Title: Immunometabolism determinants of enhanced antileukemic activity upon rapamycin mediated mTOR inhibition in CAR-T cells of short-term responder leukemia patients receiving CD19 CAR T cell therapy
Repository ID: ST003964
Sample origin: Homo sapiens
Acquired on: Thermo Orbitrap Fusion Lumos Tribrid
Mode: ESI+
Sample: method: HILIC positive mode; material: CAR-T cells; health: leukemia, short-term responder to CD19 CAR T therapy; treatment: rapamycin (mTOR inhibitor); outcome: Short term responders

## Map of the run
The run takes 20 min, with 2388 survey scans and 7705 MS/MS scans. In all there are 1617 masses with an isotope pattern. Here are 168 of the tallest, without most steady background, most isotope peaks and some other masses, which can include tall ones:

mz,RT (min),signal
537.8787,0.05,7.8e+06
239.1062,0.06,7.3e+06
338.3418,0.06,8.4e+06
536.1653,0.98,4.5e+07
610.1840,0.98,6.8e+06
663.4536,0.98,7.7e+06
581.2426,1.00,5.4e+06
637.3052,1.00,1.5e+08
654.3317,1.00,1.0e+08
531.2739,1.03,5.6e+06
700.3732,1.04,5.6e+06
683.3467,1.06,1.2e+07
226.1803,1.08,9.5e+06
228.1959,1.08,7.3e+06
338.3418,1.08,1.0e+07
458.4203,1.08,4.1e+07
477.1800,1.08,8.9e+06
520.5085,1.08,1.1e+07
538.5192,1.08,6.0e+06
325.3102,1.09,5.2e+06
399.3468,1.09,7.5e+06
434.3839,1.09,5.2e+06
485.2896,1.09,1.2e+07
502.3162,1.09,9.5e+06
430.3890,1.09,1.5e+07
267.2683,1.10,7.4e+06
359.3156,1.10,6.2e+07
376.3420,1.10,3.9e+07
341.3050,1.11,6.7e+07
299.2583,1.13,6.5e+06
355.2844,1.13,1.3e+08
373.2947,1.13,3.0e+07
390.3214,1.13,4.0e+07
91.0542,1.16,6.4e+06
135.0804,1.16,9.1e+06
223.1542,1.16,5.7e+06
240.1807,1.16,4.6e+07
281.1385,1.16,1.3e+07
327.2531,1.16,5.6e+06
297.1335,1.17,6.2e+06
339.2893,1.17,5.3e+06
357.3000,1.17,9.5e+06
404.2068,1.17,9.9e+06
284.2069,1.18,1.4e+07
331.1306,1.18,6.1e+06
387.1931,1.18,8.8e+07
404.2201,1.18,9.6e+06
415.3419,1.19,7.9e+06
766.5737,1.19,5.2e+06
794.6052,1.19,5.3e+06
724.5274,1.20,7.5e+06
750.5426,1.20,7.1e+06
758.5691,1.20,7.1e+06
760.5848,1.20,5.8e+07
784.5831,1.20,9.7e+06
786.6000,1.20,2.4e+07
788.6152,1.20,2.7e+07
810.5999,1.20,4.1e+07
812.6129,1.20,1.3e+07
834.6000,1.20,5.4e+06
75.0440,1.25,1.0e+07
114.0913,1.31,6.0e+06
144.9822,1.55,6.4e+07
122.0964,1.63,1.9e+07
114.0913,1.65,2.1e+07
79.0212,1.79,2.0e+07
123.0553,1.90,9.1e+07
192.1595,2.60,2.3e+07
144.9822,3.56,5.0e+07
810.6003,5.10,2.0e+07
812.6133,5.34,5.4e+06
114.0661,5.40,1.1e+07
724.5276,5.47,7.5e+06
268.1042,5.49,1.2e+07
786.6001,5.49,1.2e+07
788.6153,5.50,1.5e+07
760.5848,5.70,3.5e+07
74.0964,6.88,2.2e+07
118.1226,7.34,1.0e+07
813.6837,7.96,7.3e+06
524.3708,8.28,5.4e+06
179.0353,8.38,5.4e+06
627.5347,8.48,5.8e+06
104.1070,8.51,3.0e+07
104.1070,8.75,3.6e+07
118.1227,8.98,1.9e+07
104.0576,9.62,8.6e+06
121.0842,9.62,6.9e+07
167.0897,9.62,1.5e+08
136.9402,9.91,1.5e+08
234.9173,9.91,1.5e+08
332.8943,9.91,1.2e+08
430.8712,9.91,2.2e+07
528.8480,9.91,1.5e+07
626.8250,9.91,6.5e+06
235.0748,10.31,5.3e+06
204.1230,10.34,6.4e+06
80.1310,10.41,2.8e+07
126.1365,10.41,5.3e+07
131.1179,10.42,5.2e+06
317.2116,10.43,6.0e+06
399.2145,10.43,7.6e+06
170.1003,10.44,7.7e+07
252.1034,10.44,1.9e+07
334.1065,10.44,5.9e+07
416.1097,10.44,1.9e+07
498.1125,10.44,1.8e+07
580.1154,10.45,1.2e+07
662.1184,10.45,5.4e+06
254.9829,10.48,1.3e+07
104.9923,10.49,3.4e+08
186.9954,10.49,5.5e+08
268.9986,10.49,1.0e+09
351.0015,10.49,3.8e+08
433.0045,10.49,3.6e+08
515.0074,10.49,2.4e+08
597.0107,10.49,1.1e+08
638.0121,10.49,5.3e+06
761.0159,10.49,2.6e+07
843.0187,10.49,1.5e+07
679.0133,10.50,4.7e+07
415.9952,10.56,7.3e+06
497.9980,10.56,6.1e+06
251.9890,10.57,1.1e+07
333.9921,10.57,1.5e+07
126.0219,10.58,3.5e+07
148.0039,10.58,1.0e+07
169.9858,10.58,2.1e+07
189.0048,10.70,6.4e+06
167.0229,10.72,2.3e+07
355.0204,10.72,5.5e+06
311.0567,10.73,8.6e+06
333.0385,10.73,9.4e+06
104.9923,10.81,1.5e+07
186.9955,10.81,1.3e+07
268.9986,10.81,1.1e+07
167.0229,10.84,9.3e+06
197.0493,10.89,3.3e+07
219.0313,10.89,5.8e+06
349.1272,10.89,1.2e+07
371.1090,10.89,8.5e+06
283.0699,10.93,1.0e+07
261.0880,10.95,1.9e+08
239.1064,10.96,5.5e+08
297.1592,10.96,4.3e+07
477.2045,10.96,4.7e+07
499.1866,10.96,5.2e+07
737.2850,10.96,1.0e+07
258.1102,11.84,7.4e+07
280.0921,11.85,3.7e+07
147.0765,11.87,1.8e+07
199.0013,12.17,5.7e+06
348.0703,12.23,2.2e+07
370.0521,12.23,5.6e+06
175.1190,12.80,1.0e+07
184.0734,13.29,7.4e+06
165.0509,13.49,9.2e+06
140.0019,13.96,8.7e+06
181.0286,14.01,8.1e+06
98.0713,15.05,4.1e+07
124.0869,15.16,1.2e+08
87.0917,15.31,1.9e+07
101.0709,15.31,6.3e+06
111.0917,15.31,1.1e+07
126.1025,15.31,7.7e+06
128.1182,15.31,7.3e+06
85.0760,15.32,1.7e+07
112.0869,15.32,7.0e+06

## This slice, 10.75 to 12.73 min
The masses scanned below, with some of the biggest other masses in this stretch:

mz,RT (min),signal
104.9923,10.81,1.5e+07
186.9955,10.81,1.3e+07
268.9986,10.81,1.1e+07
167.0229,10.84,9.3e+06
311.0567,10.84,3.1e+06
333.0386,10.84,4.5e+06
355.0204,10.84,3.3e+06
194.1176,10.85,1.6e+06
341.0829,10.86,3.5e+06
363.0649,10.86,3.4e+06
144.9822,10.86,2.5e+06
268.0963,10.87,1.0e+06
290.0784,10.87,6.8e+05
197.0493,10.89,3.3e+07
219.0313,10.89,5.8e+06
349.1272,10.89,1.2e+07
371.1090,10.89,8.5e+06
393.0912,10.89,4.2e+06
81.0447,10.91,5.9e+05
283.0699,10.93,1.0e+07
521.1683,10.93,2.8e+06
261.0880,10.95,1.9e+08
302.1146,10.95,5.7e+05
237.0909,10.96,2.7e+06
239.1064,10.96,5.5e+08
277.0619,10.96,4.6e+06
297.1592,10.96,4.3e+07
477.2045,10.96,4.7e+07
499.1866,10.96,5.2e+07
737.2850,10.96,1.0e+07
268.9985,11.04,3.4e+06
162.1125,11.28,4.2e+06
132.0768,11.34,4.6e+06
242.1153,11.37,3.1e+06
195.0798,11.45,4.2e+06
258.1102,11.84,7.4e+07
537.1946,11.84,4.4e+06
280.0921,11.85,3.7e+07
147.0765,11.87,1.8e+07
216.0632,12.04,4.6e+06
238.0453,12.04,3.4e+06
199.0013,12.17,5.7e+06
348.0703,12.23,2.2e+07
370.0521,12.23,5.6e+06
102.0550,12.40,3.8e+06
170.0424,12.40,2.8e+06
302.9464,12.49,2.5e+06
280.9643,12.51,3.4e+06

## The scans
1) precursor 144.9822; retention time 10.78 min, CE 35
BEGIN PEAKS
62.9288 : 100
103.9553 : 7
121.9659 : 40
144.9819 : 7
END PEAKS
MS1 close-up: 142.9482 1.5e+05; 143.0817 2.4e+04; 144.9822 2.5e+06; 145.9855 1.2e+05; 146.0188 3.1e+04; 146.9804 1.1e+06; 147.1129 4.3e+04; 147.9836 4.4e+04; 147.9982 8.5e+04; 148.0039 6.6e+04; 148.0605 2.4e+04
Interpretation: Reads as inorganic or metal-containing ion. (p = 0.80)

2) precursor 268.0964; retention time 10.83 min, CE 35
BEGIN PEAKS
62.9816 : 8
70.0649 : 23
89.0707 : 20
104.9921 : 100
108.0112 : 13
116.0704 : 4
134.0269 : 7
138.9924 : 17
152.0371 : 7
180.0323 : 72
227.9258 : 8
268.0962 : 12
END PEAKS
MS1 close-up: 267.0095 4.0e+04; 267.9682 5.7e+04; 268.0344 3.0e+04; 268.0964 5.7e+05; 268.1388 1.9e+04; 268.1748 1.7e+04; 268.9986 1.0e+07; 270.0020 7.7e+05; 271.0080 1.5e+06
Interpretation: Low-mass fragments fit 89.0707 C3H9N2O+, 70.0649 C4H8N+.

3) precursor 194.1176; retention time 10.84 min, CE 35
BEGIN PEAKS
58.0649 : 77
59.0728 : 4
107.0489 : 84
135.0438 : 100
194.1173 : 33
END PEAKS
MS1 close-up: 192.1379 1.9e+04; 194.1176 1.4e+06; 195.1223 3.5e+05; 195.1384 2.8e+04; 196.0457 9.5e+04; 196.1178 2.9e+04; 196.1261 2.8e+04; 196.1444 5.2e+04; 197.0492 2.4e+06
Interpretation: Fragment formulas: 135.0438 C8H7O2+, 107.0489 C7H7O+, 58.0649 C3H8N+. Likely formula C11H16NO2 ([M]+, ion C11H16NO2+). (p = 0.86).
Ranked candidates for C11H16NO2 [M]+:
(4-carboxyphenyl)methyl-trimethylazanium, C[N+](C)(C)Cc1ccc(C(=O)O)cc1: 51%
(3-carboxyphenyl)methyl-trimethylazanium, C[N+](C)(C)Cc1cccc(C(=O)O)c1: 6%
something else: 43%

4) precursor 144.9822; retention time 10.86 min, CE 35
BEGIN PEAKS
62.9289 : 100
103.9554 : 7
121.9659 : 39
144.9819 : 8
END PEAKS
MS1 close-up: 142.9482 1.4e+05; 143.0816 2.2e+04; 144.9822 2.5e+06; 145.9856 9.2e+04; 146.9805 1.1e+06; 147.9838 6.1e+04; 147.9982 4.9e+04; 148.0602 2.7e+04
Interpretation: Reads as inorganic or metal-containing ion. (p = 0.80)

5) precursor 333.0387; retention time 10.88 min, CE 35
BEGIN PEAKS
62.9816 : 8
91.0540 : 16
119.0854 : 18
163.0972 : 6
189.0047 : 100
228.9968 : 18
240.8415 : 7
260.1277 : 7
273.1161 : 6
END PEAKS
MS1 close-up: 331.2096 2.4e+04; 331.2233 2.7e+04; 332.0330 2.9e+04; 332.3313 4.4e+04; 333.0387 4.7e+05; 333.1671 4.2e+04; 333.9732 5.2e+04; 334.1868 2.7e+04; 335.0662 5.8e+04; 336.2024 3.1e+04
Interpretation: Low-mass fragments fit 119.0854 C9H11+, 91.0540 C7H7+.

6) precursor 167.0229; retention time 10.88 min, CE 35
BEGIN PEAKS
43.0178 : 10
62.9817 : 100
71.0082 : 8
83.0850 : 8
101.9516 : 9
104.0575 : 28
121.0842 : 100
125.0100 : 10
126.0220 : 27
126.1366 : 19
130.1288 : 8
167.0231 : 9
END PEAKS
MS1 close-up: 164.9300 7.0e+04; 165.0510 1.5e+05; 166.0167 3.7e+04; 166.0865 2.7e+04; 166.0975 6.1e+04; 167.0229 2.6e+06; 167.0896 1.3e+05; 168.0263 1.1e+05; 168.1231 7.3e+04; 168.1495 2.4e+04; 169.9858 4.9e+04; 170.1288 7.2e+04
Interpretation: Low-mass fragments fit 43.0178 C2H3O+.

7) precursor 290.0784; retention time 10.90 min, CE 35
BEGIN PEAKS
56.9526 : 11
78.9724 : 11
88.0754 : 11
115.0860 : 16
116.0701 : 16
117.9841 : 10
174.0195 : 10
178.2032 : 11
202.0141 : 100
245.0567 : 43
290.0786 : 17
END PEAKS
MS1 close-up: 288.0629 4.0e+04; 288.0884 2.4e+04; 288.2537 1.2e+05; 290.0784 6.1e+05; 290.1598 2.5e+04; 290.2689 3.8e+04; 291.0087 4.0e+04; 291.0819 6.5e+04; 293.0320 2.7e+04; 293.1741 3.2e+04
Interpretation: Mass differences fit CH3NO to 245.0567. Low-mass fragments fit 116.0701 C5H10NO2+, 115.0860 C5H11N2O+, 88.0754 C4H10NO+.

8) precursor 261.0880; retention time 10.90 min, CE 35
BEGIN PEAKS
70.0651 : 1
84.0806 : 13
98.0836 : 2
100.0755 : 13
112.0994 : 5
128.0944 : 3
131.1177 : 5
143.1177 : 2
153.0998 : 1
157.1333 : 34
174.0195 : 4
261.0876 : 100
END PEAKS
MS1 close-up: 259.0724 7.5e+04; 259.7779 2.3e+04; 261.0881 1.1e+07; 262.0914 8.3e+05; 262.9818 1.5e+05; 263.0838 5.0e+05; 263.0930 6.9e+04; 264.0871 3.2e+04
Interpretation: 4-(2-Hydroxyethyl)-1-piperazineethanesulfonic acid, O=S(=O)(O)CCN1CCN(CCO)CC1; C8H18N2O4S, [M+Na]+. No standard was run. (p = 0.97). Class: Diazinanes.
Ranked candidates for C8H18N2O4S [M+Na]+:
4-(2-Hydroxyethyl)-1-piperazineethanesulfonic acid, O=S(=O)(O)CCN1CCN(CCO)CC1: 97%
something else: 3%

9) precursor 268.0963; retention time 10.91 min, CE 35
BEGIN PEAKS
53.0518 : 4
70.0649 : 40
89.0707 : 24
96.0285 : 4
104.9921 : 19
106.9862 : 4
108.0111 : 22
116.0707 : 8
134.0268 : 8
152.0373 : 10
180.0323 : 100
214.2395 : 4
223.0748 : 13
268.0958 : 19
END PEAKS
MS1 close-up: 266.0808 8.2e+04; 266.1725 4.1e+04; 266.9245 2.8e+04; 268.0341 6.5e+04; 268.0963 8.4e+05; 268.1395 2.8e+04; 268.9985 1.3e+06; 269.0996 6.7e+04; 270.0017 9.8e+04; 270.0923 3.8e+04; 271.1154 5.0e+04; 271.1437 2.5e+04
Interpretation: Level 4: C8H17N3O5S | [M+H]+.

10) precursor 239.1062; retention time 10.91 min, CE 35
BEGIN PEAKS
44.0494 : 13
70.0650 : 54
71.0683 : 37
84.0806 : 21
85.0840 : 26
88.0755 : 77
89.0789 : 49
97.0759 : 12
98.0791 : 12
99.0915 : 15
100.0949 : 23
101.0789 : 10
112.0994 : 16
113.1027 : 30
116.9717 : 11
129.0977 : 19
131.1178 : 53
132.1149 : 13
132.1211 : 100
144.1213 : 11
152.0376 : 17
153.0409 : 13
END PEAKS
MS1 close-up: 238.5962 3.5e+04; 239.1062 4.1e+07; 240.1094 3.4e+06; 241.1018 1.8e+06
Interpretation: Comes out with scan 8, and the two masses fit one molecule, C8H18N2O4S, as [M+Na]+ there and [M+H]+ here. So this ion is probably C8H19N2O4S+.

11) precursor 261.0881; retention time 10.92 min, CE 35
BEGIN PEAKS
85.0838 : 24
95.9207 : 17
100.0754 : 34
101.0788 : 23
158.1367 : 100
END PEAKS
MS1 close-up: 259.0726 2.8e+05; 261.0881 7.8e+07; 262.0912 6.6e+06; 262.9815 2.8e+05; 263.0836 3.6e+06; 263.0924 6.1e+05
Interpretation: The ion is C8H18N2NaO4S+. Another ion of the same compound would help confirm this. Some main peaks are unassigned, so the spectrum may be mixed.

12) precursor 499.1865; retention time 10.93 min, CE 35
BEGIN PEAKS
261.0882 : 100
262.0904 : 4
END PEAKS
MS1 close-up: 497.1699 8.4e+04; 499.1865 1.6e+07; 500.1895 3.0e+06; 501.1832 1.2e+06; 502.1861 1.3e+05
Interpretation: Comes out with scan 8, and the two masses fit one molecule, C8H18N2O4S, as [M+Na]+ there and [2M+Na]+ here. The ion is then C16H36N4NaO8S2+.

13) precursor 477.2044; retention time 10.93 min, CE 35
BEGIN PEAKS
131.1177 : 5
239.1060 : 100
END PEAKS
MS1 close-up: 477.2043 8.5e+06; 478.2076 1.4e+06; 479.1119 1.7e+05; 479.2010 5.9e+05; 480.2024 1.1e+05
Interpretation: Elutes with scan 8, and together they fit one molecule, C8H18N2O4S, as [M+Na]+ there and [2M+H]+ here. That would make the ion C16H37N4O8S2+.

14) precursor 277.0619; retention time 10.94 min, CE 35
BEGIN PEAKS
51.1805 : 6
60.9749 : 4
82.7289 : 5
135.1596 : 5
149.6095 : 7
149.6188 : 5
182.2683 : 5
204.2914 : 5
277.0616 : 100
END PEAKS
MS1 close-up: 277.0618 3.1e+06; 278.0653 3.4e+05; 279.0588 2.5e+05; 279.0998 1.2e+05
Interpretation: Appears at about the same time as scan 8, and the two masses fit one molecule, C8H18N2O4S, as [M+Na]+ there and [M+K]+ here. So this ion is probably C8H18KN2O4S+.

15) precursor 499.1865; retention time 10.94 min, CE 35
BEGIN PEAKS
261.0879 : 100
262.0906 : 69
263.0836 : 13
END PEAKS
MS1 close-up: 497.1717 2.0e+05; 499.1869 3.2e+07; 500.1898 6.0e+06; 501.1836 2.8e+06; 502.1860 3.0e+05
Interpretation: Comes out with scan 8, and the two masses fit one molecule, C8H18N2O4S, as [M+Na]+ there and [2M+Na]+ here. The ion is then C16H36N4NaO8S2+.

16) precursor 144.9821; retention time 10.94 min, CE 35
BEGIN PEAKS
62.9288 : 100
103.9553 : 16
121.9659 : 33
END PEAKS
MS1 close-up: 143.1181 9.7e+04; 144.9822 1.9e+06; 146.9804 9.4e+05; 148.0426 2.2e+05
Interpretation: Reads as inorganic or metal-containing ion. (p = 0.80)

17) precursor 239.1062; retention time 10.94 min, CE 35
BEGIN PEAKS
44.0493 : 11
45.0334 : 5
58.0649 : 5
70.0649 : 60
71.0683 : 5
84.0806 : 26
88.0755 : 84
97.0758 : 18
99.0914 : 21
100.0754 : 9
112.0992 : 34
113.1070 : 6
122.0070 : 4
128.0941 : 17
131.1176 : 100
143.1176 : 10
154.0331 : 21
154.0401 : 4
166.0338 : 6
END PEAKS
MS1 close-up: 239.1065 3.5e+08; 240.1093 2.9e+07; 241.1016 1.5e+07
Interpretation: Appears at about the same time as scan 8, and the two masses fit one molecule, C8H18N2O4S, as [M+Na]+ there and [M+H]+ here. Level 3: C8H18N2O4S | [M+H]+ | 4-(2-Hydroxyethyl)-1-piperazineethanesulfonic acid or isomer | O=S(=O)([O-])CCN1CC[NH+](CCO)CC1

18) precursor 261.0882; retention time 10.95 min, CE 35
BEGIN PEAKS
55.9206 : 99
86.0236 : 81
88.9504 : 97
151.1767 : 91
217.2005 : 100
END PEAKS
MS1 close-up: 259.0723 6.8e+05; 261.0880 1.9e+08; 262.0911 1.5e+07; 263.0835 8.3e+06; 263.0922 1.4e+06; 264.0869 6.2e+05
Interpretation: The ion is C8H18N2NaO4S+. Another ion of the same compound would help confirm this. Some main peaks are unassigned, so the spectrum may be mixed.

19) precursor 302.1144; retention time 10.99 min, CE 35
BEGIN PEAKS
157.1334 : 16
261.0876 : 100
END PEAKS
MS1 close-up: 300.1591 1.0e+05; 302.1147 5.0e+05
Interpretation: The ion is C10H21N3NaO4S+. Another ion of the same compound would help confirm this. (p = 0.96)

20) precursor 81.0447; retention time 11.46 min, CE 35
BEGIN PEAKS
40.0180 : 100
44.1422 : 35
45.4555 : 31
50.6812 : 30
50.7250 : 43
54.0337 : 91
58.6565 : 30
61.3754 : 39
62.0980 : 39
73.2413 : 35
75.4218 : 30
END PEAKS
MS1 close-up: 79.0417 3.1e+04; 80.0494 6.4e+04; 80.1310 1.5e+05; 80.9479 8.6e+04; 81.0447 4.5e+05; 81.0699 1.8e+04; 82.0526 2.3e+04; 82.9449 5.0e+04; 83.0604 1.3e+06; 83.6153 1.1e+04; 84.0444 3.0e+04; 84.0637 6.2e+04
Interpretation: The ion is C4H5N2+.

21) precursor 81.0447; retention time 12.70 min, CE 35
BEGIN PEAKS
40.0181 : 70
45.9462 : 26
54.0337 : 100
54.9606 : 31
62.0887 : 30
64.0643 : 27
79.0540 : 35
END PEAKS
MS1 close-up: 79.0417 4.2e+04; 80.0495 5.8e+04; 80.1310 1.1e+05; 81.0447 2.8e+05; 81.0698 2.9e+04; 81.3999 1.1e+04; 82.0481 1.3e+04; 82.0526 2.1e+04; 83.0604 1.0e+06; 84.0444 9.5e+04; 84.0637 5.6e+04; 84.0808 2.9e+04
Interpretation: The ion is C4H5N2+. This scan alone may not settle the call. (p = 0.98)

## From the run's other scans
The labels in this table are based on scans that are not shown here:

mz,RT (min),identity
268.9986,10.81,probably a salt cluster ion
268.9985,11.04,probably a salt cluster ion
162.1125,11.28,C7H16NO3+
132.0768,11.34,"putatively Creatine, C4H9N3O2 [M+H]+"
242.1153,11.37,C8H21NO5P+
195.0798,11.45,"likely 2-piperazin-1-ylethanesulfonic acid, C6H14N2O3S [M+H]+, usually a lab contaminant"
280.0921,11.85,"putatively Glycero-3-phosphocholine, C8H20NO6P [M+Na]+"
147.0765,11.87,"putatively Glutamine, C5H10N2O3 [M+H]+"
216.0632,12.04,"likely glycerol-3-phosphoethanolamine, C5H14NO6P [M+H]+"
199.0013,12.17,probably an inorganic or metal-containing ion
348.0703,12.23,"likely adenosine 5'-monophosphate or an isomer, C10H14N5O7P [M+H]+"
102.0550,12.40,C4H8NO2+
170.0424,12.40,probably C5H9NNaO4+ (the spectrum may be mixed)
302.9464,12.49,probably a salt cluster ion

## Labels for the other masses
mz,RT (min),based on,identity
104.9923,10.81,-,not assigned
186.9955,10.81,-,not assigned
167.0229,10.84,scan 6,not assigned
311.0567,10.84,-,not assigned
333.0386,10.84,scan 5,not assigned
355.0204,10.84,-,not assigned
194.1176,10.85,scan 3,probably C11H16NO2 [M]+
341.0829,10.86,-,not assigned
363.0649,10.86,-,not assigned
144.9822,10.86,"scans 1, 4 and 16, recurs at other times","probably an inorganic or metal-containing ion (perhaps background, or a peak's tail)"
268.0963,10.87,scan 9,probably C8H17N3O5S [M+H]+
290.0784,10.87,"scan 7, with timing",probably [M+Na]+ of the molecule that gives 268.0963 (C8H17N3O5S)
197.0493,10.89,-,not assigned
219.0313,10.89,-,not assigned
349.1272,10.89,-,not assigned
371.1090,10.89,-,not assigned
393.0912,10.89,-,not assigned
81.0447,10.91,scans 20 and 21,probably C4H5N2+
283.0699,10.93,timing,"probably [M+2Na-H]+ of the molecule that gives 261.0880 (C8H18N2O4S), usually a lab contaminant"
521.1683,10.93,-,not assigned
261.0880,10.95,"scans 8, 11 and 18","4-(2-Hydroxyethyl)-1-piperazineethanesulfonic acid, C8H18N2O4S [M+Na]+, usually a lab contaminant"
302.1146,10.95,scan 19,probably C10H21N3NaO4S+
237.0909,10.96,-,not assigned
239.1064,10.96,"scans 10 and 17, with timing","probably [M+H]+ of the molecule that gives 261.0880 (C8H18N2O4S), usually a lab contaminant"
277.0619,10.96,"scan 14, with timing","probably [M+K]+ of the molecule that gives 261.0880 (C8H18N2O4S), usually a lab contaminant"
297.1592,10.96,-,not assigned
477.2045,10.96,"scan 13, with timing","probably [2M+H]+ of the molecule that gives 261.0880 (C8H18N2O4S), usually a lab contaminant"
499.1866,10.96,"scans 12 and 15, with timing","probably [2M+Na]+ of the molecule that gives 261.0880 (C8H18N2O4S), usually a lab contaminant"
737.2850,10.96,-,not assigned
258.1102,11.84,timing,probably [M+H]+ of the molecule that gives 280.0921 (putatively Glycero-3-phosphocholine)
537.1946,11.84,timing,probably [2M+Na]+ of the molecule that gives 280.0921 (putatively Glycero-3-phosphocholine)
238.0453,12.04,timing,probably [M+Na]+ of the molecule that gives 216.0632 (likely glycerol-3-phosphoethanolamine)
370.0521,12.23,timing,probably [M+Na]+ of the molecule that gives 348.0703 (likely adenosine 5'-monophosphate or an isomer)
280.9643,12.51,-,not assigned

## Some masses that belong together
- At 10.87 min, 2 masses probably come from one molecule, C8H17N3O5S: 268.0963 [M+H]+ and 290.0784 [M+Na]+.
- At 10.95 min, 6 masses probably come from one molecule, 4-(2-Hydroxyethyl)-1-piperazineethanesulfonic acid (C8H18N2O4S), usually a lab contaminant: 261.0880 [M+Na]+, 239.1064 [M+H]+, 277.0619 [M+K]+, 283.0699 [M+2Na-H]+, 477.2045 [2M+H]+ and 499.1866 [2M+Na]+.
- At 11.85 min, 3 masses probably come from one molecule, putatively Glycero-3-phosphocholine (C8H20NO6P): 280.0921 [M+Na]+, 258.1102 [M+H]+ and 537.1946 [2M+Na]+.
- At 12.04 min, 2 masses probably come from one molecule, likely glycerol-3-phosphoethanolamine (C5H14NO6P): 216.0632 [M+H]+ and 238.0453 [M+Na]+.
- At 12.23 min, 2 masses probably come from one molecule, likely adenosine 5'-monophosphate or an isomer (C10H14N5O7P): 348.0703 [M+H]+ and 370.0521 [M+Na]+.